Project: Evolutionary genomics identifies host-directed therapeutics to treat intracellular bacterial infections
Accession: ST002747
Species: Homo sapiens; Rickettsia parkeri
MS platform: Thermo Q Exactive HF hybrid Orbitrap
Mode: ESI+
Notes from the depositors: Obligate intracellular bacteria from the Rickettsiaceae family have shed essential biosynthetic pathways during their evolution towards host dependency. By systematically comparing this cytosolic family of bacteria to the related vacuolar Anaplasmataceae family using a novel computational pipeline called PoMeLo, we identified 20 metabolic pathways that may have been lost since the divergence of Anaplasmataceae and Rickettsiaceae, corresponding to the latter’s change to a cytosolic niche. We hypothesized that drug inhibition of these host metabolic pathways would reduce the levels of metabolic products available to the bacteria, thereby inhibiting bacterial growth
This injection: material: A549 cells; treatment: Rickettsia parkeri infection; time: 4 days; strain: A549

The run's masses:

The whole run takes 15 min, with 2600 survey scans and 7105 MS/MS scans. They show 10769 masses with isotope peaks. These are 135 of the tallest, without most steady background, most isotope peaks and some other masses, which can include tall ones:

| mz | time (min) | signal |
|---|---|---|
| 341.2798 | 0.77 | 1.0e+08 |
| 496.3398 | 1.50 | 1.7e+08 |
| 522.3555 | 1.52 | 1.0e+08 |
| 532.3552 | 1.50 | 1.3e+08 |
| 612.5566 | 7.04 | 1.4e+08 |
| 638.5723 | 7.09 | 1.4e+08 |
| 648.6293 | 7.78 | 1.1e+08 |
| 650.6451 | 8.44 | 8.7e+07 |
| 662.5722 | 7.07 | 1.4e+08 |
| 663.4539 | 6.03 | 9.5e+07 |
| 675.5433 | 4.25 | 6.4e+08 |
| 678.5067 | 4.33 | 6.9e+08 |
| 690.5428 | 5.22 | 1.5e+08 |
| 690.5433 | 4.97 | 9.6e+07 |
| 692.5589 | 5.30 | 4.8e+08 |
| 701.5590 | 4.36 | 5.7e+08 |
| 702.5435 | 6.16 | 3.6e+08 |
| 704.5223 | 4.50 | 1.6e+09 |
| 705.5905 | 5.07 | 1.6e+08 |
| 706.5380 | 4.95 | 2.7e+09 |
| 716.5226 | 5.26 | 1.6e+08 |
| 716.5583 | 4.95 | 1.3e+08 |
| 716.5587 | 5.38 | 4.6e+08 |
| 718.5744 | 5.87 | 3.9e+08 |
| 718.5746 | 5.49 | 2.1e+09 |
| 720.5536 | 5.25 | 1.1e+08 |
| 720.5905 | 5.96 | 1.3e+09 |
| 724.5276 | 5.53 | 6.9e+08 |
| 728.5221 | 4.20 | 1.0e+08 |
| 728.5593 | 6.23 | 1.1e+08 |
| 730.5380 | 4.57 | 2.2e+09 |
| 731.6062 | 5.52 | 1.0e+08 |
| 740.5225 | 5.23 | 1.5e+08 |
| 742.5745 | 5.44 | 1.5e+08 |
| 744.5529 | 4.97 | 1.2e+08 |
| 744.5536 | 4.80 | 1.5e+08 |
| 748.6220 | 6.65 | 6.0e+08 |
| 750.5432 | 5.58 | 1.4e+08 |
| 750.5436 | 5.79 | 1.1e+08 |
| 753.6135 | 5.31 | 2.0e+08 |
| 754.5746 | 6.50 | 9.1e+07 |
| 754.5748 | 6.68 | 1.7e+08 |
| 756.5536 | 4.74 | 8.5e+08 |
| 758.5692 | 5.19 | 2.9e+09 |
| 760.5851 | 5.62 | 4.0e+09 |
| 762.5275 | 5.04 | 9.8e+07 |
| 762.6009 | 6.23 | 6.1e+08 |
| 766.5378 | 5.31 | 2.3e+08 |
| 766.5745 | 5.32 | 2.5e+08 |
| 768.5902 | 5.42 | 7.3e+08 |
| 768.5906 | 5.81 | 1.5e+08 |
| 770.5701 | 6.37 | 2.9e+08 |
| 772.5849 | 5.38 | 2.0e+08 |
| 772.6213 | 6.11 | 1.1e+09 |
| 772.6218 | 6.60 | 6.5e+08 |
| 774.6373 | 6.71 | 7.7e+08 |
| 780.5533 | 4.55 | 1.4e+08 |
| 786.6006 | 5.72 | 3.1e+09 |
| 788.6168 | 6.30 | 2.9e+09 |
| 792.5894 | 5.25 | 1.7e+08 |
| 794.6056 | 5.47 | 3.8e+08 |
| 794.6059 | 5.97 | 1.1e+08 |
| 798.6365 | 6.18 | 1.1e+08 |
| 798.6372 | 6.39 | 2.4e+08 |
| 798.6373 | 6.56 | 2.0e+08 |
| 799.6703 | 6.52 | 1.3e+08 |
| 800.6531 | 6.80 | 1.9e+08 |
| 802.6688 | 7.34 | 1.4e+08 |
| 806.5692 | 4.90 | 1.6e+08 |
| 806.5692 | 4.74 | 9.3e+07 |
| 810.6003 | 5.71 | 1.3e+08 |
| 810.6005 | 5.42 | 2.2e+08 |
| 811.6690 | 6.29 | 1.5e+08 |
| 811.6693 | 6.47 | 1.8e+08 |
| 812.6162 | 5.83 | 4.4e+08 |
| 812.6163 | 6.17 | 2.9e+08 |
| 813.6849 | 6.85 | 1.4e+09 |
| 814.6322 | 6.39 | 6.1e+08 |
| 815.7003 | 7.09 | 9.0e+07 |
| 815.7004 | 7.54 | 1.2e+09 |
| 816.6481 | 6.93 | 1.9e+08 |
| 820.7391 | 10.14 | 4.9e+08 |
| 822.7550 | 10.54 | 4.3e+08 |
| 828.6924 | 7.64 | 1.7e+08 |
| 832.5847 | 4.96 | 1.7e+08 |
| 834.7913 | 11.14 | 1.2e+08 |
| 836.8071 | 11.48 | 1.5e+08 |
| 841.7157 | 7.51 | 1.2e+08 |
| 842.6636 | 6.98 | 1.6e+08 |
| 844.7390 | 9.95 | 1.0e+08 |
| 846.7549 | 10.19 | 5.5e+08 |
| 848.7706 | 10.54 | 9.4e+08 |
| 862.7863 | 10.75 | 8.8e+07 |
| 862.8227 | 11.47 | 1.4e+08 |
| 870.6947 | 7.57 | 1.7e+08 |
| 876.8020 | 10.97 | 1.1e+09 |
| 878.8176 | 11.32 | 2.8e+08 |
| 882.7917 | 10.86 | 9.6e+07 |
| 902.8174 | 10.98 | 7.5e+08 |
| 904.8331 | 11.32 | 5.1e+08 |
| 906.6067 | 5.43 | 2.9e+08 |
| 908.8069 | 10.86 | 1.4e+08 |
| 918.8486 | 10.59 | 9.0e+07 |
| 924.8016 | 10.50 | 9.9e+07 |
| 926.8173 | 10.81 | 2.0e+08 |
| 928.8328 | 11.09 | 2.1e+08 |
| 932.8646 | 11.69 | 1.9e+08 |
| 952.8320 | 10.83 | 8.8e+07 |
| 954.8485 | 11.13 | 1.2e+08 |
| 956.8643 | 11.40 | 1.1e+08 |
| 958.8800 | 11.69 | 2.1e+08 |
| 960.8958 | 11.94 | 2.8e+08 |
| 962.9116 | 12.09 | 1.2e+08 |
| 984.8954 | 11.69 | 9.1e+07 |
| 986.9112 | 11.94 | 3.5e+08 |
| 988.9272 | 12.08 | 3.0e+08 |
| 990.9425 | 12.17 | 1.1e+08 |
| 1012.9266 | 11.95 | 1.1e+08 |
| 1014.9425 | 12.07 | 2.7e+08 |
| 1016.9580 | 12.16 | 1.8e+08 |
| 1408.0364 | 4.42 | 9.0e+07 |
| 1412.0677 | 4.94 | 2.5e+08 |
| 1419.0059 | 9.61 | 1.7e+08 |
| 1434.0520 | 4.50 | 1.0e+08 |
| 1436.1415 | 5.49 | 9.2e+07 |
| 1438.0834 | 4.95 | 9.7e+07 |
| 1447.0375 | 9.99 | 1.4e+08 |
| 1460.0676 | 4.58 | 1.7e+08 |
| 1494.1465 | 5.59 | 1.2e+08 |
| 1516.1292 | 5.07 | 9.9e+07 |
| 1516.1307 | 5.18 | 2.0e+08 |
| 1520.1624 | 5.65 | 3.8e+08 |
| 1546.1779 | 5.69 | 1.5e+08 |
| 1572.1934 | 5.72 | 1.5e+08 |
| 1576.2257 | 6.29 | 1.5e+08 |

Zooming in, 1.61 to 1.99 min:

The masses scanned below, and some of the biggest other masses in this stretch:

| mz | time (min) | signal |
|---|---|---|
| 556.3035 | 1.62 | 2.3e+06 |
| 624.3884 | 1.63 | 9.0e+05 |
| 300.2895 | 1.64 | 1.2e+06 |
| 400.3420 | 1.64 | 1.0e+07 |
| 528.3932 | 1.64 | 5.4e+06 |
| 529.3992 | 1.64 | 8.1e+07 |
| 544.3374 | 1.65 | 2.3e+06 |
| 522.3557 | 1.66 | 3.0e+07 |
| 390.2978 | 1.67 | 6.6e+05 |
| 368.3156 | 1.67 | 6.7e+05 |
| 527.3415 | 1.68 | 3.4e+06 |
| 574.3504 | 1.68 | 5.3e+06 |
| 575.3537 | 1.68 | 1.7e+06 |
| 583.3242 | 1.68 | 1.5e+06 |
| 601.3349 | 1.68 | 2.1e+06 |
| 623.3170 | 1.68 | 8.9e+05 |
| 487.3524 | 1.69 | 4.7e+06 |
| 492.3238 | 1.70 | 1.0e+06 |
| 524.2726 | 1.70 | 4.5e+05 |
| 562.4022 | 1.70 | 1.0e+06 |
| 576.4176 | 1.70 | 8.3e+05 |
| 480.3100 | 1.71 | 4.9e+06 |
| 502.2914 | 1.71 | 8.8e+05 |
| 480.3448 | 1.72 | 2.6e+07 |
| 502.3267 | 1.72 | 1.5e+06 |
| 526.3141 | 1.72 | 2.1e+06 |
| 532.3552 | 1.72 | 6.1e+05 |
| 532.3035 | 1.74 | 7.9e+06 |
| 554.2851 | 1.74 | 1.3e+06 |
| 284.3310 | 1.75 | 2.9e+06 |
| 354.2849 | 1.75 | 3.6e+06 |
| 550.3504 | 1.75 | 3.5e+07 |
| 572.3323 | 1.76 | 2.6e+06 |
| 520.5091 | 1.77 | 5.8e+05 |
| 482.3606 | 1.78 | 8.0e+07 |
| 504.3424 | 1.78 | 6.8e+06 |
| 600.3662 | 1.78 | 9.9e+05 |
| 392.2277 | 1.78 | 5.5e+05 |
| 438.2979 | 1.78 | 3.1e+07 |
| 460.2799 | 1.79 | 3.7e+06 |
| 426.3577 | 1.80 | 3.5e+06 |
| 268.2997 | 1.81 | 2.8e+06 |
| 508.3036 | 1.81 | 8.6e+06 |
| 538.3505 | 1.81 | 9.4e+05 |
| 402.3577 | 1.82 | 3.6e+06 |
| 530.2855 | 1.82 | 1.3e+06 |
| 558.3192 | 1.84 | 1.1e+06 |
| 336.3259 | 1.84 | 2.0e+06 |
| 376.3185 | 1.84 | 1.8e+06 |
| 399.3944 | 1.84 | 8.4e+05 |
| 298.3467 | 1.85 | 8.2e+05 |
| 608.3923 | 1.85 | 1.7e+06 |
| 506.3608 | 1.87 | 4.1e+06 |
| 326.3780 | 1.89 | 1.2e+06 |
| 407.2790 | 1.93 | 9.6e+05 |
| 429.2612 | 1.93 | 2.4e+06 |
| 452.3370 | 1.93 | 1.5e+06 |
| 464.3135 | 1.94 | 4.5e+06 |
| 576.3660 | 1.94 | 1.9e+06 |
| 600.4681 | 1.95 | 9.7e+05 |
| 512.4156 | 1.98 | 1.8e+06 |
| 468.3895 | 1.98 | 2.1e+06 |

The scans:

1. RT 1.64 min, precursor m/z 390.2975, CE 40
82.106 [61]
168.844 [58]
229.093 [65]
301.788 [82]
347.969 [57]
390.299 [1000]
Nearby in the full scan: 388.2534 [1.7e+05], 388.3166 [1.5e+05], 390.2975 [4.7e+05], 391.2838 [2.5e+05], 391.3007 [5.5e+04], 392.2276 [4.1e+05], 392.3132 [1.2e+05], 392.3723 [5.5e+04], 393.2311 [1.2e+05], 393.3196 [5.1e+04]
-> Tentative composition C22H41NNaO3+. Another ion of the same compound would help confirm this.

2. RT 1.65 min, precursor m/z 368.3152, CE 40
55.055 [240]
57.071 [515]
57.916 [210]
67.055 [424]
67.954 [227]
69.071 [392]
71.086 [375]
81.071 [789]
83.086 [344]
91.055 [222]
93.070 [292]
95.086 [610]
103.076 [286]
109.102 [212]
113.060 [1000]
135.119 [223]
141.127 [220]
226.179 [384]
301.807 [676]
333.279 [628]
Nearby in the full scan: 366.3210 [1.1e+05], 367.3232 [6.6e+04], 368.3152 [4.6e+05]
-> Tentative composition C22H42NO3+. This scan alone may not settle the call. Estimated probability 0.74.
Annotated peaks: 55.055 C4H7+ | 57.071 C4H9+ | 67.055 C5H7+ | 69.071 C5H9+ | 71.086 C5H11+ | 81.071 C6H9+ | 83.086 C6H11+ | 91.055 C7H7+ | 93.070 C7H9+ | 95.086 C7H11+ | 103.076 C5H11O2+ | 109.102 C8H13+ | 113.060 C6H9O2+ | 135.119 C10H15+

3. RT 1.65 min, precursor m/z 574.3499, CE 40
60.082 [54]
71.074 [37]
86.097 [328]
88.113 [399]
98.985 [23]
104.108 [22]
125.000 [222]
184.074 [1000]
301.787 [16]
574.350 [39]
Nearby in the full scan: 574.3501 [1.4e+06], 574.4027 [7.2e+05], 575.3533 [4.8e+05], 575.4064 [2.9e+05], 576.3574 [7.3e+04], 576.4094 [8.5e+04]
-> Tentative composition C29H53NO8P+.
Annotated peaks: 60.082 C3H10N+ | 86.097 C5H12N+ | 88.113 C5H14N+ | 125.000 C2H6O4P+ | 184.074 C5H15NO4P+ | 574.350 precursor

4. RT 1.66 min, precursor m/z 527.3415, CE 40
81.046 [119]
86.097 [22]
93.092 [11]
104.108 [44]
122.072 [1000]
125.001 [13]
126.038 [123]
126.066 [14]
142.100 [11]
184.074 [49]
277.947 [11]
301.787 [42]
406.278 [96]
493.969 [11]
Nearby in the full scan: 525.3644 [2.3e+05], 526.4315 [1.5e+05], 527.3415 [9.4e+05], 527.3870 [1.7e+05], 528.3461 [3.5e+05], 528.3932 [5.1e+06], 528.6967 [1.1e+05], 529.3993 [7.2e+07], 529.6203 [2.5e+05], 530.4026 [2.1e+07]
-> C30H47N4O2S+; most likely C30H47N4O2S as [M]+. No structure assigned. Estimated probability 0.76. Class: Diazines.
Annotated peaks: 81.046 C4H5N2+ | 104.108 C5H14NO+ | 122.072 C6H8N3+ | 126.038 C6H8NS+ | 406.278 C27H36NO2+
Possible structures for C30H47N4O2S [M]+ (probability): CCCCCC=CCC=CCCCCCCCC(=O)OCCc1sc[n+](Cc2cnc(C)nc2N)c1C (in silico) (0.14) | CCCCCC=CCC=CCCCCCCCC(=O)Nc1nc(C)ncc1C[n+]1csc(CCO)c1C (in silico) (0.05) | something else (0.81)

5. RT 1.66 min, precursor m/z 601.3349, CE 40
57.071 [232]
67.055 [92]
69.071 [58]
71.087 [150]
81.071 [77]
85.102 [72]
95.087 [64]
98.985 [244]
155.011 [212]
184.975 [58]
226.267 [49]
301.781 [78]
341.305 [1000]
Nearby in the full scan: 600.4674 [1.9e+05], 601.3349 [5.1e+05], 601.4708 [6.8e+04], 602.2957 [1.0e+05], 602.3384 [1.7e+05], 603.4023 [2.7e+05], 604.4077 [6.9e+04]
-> The ion is C27H54O12P+.

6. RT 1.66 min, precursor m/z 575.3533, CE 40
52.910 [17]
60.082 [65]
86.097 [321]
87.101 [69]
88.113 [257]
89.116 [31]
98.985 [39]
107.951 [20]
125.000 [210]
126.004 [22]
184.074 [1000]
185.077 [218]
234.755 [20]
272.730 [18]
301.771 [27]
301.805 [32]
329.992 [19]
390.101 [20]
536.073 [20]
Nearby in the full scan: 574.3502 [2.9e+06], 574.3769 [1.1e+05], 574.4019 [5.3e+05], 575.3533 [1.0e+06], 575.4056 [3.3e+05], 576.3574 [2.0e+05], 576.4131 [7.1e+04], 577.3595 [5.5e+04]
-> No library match. Formula: undetermined. Small ions: 88.113 C5H14N+, 86.097 C5H12N+.

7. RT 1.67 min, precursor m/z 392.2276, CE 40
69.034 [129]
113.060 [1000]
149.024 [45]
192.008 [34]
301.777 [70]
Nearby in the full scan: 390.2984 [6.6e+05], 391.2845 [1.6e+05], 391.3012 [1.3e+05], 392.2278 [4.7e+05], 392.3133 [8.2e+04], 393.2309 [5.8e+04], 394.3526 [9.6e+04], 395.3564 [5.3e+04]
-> [M+NH4]+ of C18H30O8; a weak lead is C=C(C)C(=O)OCCOCCOCCOCCOCCOC(=O)C(=C)C or something close to it. Estimated probability 0.52.
Annotated peaks: 69.034 C4H5O+ | 113.060 C6H9O2+ | 149.024 C8H5O3+
Possible structures for C18H30O8 [M+NH4]+ (probability): C=C(C)C(=O)OCCOCCOCCOCCOCCOC(=O)C(=C)C (0.37) | something else (0.63)

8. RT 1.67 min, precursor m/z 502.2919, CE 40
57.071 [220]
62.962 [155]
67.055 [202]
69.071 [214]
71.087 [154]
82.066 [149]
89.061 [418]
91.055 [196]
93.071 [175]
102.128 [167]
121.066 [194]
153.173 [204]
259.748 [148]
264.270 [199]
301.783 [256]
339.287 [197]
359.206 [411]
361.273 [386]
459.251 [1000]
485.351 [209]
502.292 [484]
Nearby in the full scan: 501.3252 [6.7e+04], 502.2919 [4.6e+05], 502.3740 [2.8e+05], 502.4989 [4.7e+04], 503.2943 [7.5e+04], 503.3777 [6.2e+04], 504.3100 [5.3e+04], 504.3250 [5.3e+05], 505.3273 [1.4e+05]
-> Tentatively the lipid LPE 18:1 (C23H46NO7P, [M+Na]+). This scan alone may not settle the call. Estimated probability 0.59.
Annotated peaks: 57.071 C4H9+ | 67.055 C5H7+ | 69.071 C5H9+ | 71.087 C5H11+ | 82.066 C5H8N+ | 89.061 C4H9O2+ | 91.055 C7H7+ | 93.071 C7H9+ | 102.128 C6H16N+ | 121.066 C8H9O+ | 264.270 C18H34N+ | 361.273 C21H38NaO3+ | 459.251 C21H41NaO7P+ (C2H5N lost) | 502.292 precursor

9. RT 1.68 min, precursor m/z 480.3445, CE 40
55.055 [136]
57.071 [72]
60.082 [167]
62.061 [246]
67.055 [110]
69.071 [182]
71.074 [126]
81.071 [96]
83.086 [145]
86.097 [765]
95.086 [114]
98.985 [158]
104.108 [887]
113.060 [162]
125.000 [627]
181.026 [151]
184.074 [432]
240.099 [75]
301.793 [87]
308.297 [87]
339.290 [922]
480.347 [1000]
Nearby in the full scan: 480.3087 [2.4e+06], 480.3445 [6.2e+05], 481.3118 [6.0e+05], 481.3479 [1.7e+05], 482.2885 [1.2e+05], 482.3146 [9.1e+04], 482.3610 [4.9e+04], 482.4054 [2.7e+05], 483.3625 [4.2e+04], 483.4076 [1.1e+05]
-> The ion is C24H51NO6P+. Estimated probability 1.00. Class: Glycerophospholipids. The spectrum may be mixed.
Annotated peaks: 55.055 C4H7+ | 57.071 C4H9+ | 60.082 C3H10N+ | 62.061 C2H8NO+ | 67.055 C5H7+ | 69.071 C5H9+ | 81.071 C6H9+ | 83.086 C6H11+ | 86.097 C5H12N+ | 95.086 C7H11+ | 98.985 H4O4P+ | 104.108 C5H14NO+ | 113.060 C6H9O2+ | 125.000 C2H6O4P+ | 181.026 C5H10O5P+ | 184.074 C5H15NO4P+ | 308.297 C20H38NO+ | 480.347 precursor

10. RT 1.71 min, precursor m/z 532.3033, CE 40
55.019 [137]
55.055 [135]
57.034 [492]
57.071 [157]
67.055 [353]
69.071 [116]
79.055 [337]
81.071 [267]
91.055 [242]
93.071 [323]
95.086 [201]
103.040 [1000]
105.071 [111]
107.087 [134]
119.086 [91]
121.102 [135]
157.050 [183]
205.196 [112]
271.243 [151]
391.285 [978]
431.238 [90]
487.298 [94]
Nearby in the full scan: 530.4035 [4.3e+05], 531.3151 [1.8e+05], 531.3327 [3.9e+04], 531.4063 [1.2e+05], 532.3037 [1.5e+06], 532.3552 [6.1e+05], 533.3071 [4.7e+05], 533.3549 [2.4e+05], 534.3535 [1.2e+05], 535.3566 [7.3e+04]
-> The ion is C26H47NO8P+. Estimated probability 0.92. Class: Glycerophospholipids.
Annotated peaks: 55.019 C3H3O+ | 55.055 C4H7+ | 57.034 C3H5O+ | 57.071 C4H9+ | 67.055 C5H7+ | 69.071 C5H9+ | 79.055 C6H7+ | 81.071 C6H9+ | 91.055 C7H7+ | 93.071 C7H9+ | 95.086 C7H11+ | 103.040 C4H7O3+ | 105.071 C8H9+ | 107.087 C8H11+ | 119.086 C9H11+ | 121.102 C9H13+ | 157.050 C7H9O4+ | 205.196 C15H25+ | 271.243 C20H31+ | 431.238 C25H36O4P+

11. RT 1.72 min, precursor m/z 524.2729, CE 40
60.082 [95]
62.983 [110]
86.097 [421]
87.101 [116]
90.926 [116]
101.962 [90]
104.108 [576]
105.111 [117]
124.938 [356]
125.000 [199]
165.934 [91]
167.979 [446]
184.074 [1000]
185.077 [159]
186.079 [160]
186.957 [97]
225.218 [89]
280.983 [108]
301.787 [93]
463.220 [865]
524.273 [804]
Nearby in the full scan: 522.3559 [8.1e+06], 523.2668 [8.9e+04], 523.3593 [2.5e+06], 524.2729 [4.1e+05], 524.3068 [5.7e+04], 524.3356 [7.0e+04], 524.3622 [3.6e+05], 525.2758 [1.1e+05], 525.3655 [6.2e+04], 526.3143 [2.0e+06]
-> Appears at about the same time as scan 8, and the two masses fit one molecule, C23H46NO7P, as [M+Na]+ there and [M+2Na-H]+ here. From this scan alone: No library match. Formula: undetermined. Small ions: 104.108 C5H14NO+, 86.097 C5H12N+, 60.082 C3H10N+. The spectrum may be mixed.

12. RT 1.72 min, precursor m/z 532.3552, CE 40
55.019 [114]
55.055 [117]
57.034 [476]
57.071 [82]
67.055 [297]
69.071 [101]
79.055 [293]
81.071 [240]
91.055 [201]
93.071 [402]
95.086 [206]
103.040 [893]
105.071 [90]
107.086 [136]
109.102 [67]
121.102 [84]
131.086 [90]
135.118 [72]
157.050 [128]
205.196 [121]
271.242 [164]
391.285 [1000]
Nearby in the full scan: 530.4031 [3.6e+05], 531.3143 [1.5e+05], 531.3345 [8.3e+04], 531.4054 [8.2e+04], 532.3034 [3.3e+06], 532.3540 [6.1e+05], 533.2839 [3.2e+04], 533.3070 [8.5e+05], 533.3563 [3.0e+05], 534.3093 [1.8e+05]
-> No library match. Formula: undetermined. Small ions: 135.118 C10H15+, 131.086 C10H11+, 121.102 C9H13+, 109.102 C8H13+, 107.086 C8H11+, 105.071 C8H9+, 103.040 C4H7O3+, 95.086 C7H11+, 93.071 C7H9+, 91.055 C7H7+, 81.071 C6H9+, 79.055 C6H7+, 67.055 C5H7+, 55.055 C4H7+. The spectrum may be mixed.

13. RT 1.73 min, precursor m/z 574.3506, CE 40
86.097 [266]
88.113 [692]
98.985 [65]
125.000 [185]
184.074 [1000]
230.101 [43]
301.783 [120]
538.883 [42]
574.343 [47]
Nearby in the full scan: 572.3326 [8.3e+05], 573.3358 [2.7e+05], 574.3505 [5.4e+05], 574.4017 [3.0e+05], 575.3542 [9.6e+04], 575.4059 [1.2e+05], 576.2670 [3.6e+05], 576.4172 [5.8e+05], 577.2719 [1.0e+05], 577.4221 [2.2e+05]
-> Tentative composition C29H53NO8P+.
Annotated peaks: 86.097 C5H12N+ | 88.113 C5H14N+ | 98.985 H4O4P+ | 125.000 C2H6O4P+ | 184.074 C5H15NO4P+

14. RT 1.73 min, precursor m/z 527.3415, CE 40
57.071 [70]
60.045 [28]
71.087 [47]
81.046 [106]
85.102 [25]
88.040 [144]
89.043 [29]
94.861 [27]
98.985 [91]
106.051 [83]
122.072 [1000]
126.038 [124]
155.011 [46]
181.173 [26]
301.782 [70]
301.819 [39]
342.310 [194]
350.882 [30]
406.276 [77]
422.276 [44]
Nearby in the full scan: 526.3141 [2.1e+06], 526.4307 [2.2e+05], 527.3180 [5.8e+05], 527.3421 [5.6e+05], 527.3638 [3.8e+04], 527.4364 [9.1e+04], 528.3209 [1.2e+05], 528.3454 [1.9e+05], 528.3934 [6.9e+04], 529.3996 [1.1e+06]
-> Tentative composition C30H47N4O2S+. Estimated probability 0.57. The spectrum may be mixed.
Annotated peaks: 57.071 C4H9+ | 71.087 C5H11+ | 81.046 C4H5N2+ | 88.040 C3H6NO2+ | 122.072 C6H8N3+ | 126.038 C6H8NS+ | 406.276 C27H36NO2+
Possible structures for C30H47N4O2S [M]+ (probability): CCCCCC=CCC=CCCCCCCCC(=O)OCCc1sc[n+](Cc2cnc(C)nc2N)c1C (in silico) (0.12) | something else (0.88)

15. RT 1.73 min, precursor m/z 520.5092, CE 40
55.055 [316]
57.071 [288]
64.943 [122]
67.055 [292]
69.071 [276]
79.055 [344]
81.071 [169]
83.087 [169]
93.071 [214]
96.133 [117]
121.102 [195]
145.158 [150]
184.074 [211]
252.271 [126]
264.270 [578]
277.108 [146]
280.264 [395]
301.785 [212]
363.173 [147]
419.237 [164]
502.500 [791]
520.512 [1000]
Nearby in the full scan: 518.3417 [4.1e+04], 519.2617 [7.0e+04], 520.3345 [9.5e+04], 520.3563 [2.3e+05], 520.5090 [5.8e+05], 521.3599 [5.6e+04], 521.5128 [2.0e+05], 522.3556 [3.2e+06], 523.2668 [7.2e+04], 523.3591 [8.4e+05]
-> Lipid: Cer 18:1;O2/16:0 (C34H67NO3, [M+H-H2O]+).
Annotated peaks: 55.055 C4H7+ | 57.071 C4H9+ | 67.055 C5H7+ | 69.071 C5H9+ | 79.055 C6H7+ | 81.071 C6H9+ | 83.087 C6H11+ | 93.071 C7H9+ | 121.102 C9H13+ | 264.270 C18H34N+ | 280.264 C18H34NO+ | 502.500 C34H64NO+ (H2O lost) | 520.512 precursor

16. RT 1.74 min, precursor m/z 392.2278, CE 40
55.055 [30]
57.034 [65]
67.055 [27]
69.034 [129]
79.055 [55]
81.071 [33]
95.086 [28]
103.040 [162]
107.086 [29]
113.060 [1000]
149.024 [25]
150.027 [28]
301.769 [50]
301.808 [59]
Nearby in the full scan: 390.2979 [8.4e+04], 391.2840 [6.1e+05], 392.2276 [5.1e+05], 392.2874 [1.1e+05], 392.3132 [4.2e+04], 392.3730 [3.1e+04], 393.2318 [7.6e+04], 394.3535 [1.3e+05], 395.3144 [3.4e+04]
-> C18H34NO8+; most likely C18H30O8 as [M+NH4]+. No structure assigned. Estimated probability 0.94.
Annotated peaks: 57.034 C3H5O+ | 69.034 C4H5O+ | 79.055 C6H7+ | 103.040 C4H7O3+ | 113.060 C6H9O2+
Possible structures for C18H30O8 [M+NH4]+ (probability): C=C(C)C(=O)OCCOCCOCCOCCOCCOC(=O)C(=C)C (0.49) | something else (0.51)

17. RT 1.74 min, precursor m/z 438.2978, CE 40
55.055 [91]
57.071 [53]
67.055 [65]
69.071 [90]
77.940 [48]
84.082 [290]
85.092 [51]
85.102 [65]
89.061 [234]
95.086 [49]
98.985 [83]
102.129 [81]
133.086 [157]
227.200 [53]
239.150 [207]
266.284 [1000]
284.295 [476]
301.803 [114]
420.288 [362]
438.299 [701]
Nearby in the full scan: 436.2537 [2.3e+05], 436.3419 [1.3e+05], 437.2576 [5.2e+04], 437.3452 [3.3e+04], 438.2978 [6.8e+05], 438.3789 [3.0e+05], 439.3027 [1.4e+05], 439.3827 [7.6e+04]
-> The ion is C21H45NO6P+.

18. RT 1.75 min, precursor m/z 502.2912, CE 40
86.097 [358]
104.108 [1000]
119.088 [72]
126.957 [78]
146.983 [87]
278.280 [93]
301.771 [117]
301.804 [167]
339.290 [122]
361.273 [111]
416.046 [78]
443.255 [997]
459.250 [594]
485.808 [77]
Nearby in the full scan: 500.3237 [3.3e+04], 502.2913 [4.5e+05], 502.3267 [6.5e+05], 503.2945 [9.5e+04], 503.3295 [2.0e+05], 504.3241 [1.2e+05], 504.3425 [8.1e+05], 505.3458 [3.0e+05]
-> Probably LPE 18:1, C23H46NO7P, as [M+Na]+. Estimated probability 0.83. The spectrum may be mixed.
Annotated peaks: 86.097 C5H12N+ | 104.108 C5H14NO+ | 126.957 C2HNaO3P+ | 146.983 C2H5NaO4P+ | 339.290 C19H40NaO3+ | 361.273 C21H38NaO3+ | 443.255 C21H41NaO6P+ (C2H5NO lost)

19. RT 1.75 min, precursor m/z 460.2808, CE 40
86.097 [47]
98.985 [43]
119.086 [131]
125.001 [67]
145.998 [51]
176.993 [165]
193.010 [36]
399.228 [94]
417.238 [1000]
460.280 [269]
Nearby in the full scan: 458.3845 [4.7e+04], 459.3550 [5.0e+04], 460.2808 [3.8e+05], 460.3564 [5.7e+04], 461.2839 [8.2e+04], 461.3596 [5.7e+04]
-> The ion is C21H44NNaO6P+.

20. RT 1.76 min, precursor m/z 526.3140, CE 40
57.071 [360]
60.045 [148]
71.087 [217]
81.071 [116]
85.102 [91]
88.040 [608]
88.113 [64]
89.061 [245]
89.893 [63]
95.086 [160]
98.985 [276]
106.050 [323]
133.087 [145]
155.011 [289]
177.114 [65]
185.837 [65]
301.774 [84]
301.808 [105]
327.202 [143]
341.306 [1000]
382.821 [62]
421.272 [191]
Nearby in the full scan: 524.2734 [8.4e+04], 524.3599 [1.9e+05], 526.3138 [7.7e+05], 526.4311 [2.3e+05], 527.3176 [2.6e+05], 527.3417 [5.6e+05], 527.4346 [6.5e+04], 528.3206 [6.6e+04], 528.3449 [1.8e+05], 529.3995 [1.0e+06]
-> The ion is C24H49NO9P+. Estimated probability 1.00.
Annotated peaks: 57.071 C4H9+ | 60.045 C2H6NO+ | 71.087 C5H11+ | 81.071 C6H9+ | 85.102 C6H13+ | 88.040 C3H6NO2+ | 88.113 C5H14N+ | 89.061 C4H9O2+ | 95.086 C7H11+ | 98.985 H4O4P+ | 106.050 C3H8NO3+ | 133.087 C6H13O3+ | 155.011 C3H8O5P+ | 177.114 C8H17O4+

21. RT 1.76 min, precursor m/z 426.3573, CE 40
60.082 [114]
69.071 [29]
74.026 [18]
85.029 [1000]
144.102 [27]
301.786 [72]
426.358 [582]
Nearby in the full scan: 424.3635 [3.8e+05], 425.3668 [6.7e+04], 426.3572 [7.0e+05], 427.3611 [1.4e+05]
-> The ion is C25H48NO4+. Estimated probability 1.00.
Annotated peaks: 60.082 C3H10N+ | 85.029 C4H5O2+ | 426.358 precursor

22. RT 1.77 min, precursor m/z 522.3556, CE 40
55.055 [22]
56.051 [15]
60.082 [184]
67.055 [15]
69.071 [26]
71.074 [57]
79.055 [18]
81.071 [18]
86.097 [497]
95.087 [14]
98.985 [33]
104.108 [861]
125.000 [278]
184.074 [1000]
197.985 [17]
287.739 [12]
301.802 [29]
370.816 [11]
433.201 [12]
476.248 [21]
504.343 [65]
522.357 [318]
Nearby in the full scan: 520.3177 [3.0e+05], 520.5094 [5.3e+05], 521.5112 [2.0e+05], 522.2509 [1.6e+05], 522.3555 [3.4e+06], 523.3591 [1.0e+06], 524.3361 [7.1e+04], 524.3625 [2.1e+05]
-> LPC 18:1, C26H52NO7P, [M+H]+; lysophosphatidylcholine by its class-specific fragments. Double-bond position and branching are not determined.
Annotated peaks: 60.082 C3H10N+ | 86.097 C5H12N+ | 104.108 C5H14NO+ | 125.000 C2H6O4P+ | 184.074 C5H15NO4P+ | 522.357 precursor

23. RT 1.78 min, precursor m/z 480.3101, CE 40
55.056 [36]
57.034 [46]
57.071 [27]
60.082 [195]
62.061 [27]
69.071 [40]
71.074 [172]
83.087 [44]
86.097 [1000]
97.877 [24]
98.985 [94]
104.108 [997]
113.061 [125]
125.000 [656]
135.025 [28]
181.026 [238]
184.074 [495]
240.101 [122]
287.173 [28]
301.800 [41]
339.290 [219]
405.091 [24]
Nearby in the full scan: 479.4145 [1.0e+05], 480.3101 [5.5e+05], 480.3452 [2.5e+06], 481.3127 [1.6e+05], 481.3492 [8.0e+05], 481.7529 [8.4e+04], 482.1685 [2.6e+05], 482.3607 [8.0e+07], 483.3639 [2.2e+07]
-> Elutes with scan 18, and together they fit one molecule, C23H46NO7P, as [M+Na]+ there and [M+H]+ here. The ion is then C23H47NO7P+.
Annotated peaks: 57.034 C3H5O+ | 60.082 C3H10N+ | 83.087 C6H11+ | 86.097 C5H12N+ | 98.985 H4O4P+ | 104.108 C5H14NO+ | 113.061 C6H9O2+ | 125.000 C2H6O4P+ | 181.026 C5H10O5P+ | 184.074 C5H15NO4P+ | 240.101 C8H19NO5P+

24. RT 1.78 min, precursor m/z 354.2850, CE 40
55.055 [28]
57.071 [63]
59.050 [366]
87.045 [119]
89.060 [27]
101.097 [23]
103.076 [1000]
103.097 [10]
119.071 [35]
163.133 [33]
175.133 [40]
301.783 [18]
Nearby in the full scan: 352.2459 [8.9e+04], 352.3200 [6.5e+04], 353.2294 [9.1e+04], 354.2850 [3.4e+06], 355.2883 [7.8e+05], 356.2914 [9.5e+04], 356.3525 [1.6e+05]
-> C17H40NO6+; most likely C17H36O6 as [M+NH4]+. No structure assigned. Estimated probability 0.95.
Annotated peaks: 57.071 C4H9+ | 59.050 C3H7O+ | 87.045 C4H7O2+ | 103.076 C5H11O2+ | 175.133 C9H19O3+
Possible structures for C17H36O6 [M+NH4]+ (probability): CCCCOCCOCCOCOCCOCCOCCCC (0.38) | something else (0.62)

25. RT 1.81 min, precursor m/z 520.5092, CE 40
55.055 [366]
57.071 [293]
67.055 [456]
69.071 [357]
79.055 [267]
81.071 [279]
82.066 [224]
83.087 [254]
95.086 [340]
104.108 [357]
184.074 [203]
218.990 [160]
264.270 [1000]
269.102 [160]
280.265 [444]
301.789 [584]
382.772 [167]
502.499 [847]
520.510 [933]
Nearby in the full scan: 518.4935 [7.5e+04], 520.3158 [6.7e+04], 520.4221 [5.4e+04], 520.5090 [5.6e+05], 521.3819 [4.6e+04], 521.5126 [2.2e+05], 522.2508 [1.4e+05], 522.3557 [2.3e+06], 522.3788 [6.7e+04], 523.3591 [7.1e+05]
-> Cer 18:1;O2/16:0, C34H67NO3, [M+H-H2O]+; ceramide by its class-specific fragments.
Annotated peaks: 55.055 C4H7+ | 57.071 C4H9+ | 67.055 C5H7+ | 69.071 C5H9+ | 79.055 C6H7+ | 81.071 C6H9+ | 82.066 C5H8N+ | 83.087 C6H11+ | 95.086 C7H11+ | 264.270 C18H34N+ | 280.265 C18H34NO+ | 520.510 precursor

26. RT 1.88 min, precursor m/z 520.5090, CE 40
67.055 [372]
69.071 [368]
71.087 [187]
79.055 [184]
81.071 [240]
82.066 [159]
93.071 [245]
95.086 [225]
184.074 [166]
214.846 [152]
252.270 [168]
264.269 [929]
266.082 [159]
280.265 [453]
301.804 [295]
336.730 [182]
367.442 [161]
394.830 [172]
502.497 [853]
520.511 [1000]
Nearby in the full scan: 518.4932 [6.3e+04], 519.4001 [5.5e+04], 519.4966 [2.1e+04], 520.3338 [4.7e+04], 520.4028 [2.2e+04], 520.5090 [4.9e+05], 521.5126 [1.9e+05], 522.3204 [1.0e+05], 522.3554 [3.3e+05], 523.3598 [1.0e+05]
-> ceramide; Cer 18:1;O2/16:0; C34H67NO3; [M+H-H2O]+.
Annotated peaks: 67.055 C5H7+ | 69.071 C5H9+ | 79.055 C6H7+ | 81.071 C6H9+ | 82.066 C5H8N+ | 93.071 C7H9+ | 95.086 C7H11+ | 252.270 C17H34N+ | 280.265 C18H34NO+ | 520.511 precursor

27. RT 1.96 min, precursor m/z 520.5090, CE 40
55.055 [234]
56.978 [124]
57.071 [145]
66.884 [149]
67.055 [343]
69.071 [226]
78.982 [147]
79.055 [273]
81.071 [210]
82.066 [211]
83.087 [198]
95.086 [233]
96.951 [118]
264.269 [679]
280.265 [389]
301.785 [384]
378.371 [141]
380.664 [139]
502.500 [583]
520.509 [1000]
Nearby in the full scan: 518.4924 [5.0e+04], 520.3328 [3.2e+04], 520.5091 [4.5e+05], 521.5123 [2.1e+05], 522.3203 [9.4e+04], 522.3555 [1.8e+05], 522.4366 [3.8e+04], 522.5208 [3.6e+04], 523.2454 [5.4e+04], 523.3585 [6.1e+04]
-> [M+H-H2O]+ of Cer 18:1;O2/16:0, C34H67NO3 (rule-based lipid annotation).
Annotated peaks: 55.055 C4H7+ | 57.071 C4H9+ | 67.055 C5H7+ | 69.071 C5H9+ | 79.055 C6H7+ | 81.071 C6H9+ | 82.066 C5H8N+ | 83.087 C6H11+ | 95.086 C7H11+ | 280.265 C18H34NO+ | 502.500 C34H64NO+ (H2O lost) | 520.509 precursor

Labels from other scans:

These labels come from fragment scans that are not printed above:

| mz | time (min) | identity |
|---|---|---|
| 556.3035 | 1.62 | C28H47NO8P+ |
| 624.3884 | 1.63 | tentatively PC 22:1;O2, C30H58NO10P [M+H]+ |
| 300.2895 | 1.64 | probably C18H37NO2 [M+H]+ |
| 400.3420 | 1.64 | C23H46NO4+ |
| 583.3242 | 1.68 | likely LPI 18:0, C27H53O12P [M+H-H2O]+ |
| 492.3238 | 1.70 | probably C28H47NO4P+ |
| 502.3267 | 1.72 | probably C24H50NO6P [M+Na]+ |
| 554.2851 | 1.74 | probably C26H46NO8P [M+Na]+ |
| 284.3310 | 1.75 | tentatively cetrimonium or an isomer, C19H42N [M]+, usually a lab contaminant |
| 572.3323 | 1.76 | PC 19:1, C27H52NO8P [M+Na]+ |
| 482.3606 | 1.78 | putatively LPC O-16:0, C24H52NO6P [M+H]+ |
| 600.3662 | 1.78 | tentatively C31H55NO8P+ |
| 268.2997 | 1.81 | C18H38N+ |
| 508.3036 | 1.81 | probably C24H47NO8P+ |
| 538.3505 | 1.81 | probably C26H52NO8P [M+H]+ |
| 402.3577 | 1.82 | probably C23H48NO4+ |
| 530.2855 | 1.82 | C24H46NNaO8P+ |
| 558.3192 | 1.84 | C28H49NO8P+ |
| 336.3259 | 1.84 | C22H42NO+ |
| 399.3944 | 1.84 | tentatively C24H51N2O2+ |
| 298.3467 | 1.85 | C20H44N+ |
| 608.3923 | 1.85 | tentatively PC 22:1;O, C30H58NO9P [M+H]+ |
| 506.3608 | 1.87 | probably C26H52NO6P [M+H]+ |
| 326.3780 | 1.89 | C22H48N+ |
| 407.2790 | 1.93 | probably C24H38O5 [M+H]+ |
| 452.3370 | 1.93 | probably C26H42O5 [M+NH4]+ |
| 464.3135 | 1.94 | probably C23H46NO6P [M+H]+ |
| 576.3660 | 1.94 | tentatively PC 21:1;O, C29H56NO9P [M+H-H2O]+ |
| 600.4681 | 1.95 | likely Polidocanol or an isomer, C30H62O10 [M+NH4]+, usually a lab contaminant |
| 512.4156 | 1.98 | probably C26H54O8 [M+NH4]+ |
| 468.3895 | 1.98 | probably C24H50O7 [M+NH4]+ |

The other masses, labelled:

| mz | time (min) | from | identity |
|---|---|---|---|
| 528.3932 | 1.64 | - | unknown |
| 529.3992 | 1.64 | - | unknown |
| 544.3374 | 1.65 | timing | probably [M+Na]+ of the molecule that gives 522.3557 (LPC 18:1) |
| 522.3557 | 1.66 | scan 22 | LPC 18:1, C26H52NO7P [M+H]+ |
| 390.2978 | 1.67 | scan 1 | tentatively C22H41NNaO3+ |
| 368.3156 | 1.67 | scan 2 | tentatively C22H42NO3+ |
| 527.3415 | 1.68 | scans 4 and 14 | probably C30H47N4O2S [M]+ |
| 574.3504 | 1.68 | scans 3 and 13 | tentatively C29H53NO8P+ |
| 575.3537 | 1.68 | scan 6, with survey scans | probably an isotope peak of 574.3504 |
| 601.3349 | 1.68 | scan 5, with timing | probably [M+H]+ of the molecule that gives 583.3242 (likely LPI 18:0) |
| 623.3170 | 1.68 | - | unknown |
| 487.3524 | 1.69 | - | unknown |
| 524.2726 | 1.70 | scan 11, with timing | probably [M+2Na-H]+ of the molecule that gives 502.2914 (likely LPE 18:1) |
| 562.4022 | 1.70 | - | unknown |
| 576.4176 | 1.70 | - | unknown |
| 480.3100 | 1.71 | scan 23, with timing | probably [M+H]+ of the molecule that gives 502.2914 (likely LPE 18:1) |
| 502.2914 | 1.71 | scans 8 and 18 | likely LPE 18:1, C23H46NO7P [M+Na]+ (the spectrum may be mixed) |
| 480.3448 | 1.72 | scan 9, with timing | probably [M+H]+ of the molecule that gives 502.3267 (C24H50NO6P) |
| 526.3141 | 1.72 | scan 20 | C24H49NO9P+ |
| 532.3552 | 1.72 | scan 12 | unknown |
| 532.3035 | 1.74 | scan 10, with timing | probably [M+H]+ of the molecule that gives 554.2851 (C26H46NO8P) |
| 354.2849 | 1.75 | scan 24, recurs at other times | probably C17H36O6 [M+NH4]+ (perhaps background, or a peak's tail) |
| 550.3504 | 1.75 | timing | probably [M+H]+ of the molecule that gives 572.3323 (PC 19:1) |
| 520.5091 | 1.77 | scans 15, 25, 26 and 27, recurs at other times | Cer 18:1;O2/16:0, C34H67NO3 [M+H-H2O]+ (perhaps background, or a peak's tail) |
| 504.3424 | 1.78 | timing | probably [M+Na]+ of the molecule that gives 482.3606 (putatively LPC O-16:0) |
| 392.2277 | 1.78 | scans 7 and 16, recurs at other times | tentatively C=C(C)C(=O)OCCOCCOCCOCCOCCOC(=O)C(=C)C or an isomer, C18H30O8 [M+NH4]+, usually a lab contaminant (perhaps background, or a peak's tail) |
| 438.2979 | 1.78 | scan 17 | probably C21H45NO6P+ |
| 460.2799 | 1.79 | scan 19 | probably C21H44NNaO6P+ |
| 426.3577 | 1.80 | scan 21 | C25H48NO4+ |
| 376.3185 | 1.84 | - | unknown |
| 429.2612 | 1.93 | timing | probably [M+Na]+ of the molecule that gives 407.2790 (C24H38O5) |

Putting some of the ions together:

- At 1.66 min, 2 masses probably come from one molecule, LPC 18:1 (C26H52NO7P): 522.3557 [M+H]+ and 544.3374 [M+Na]+.
- At 1.68 min, 2 masses probably come from one molecule, likely LPI 18:0 (C27H53O12P): 583.3242 [M+H-H2O]+ and 601.3349 [M+H]+.
- At 1.71 min, 3 masses probably come from one molecule, likely LPE 18:1 (C23H46NO7P): 502.2914 [M+Na]+, 480.3100 [M+H]+ and 524.2726 [M+2Na-H]+.
- At 1.72 min, 2 masses probably come from one molecule, C24H50NO6P: 502.3267 [M+Na]+ and 480.3448 [M+H]+.
- At 1.74 min, 2 masses probably come from one molecule, C26H46NO8P: 554.2851 [M+Na]+ and 532.3035 [M+H]+.
- At 1.76 min, 2 masses probably come from one molecule, PC 19:1 (C27H52NO8P): 572.3323 [M+Na]+ and 550.3504 [M+H]+.
- At 1.78 min, 2 masses probably come from one molecule, putatively LPC O-16:0 (C24H52NO6P): 482.3606 [M+H]+ and 504.3424 [M+Na]+.
- At 1.93 min, 2 masses probably come from one molecule, C24H38O5: 407.2790 [M+H]+ and 429.2612 [M+Na]+.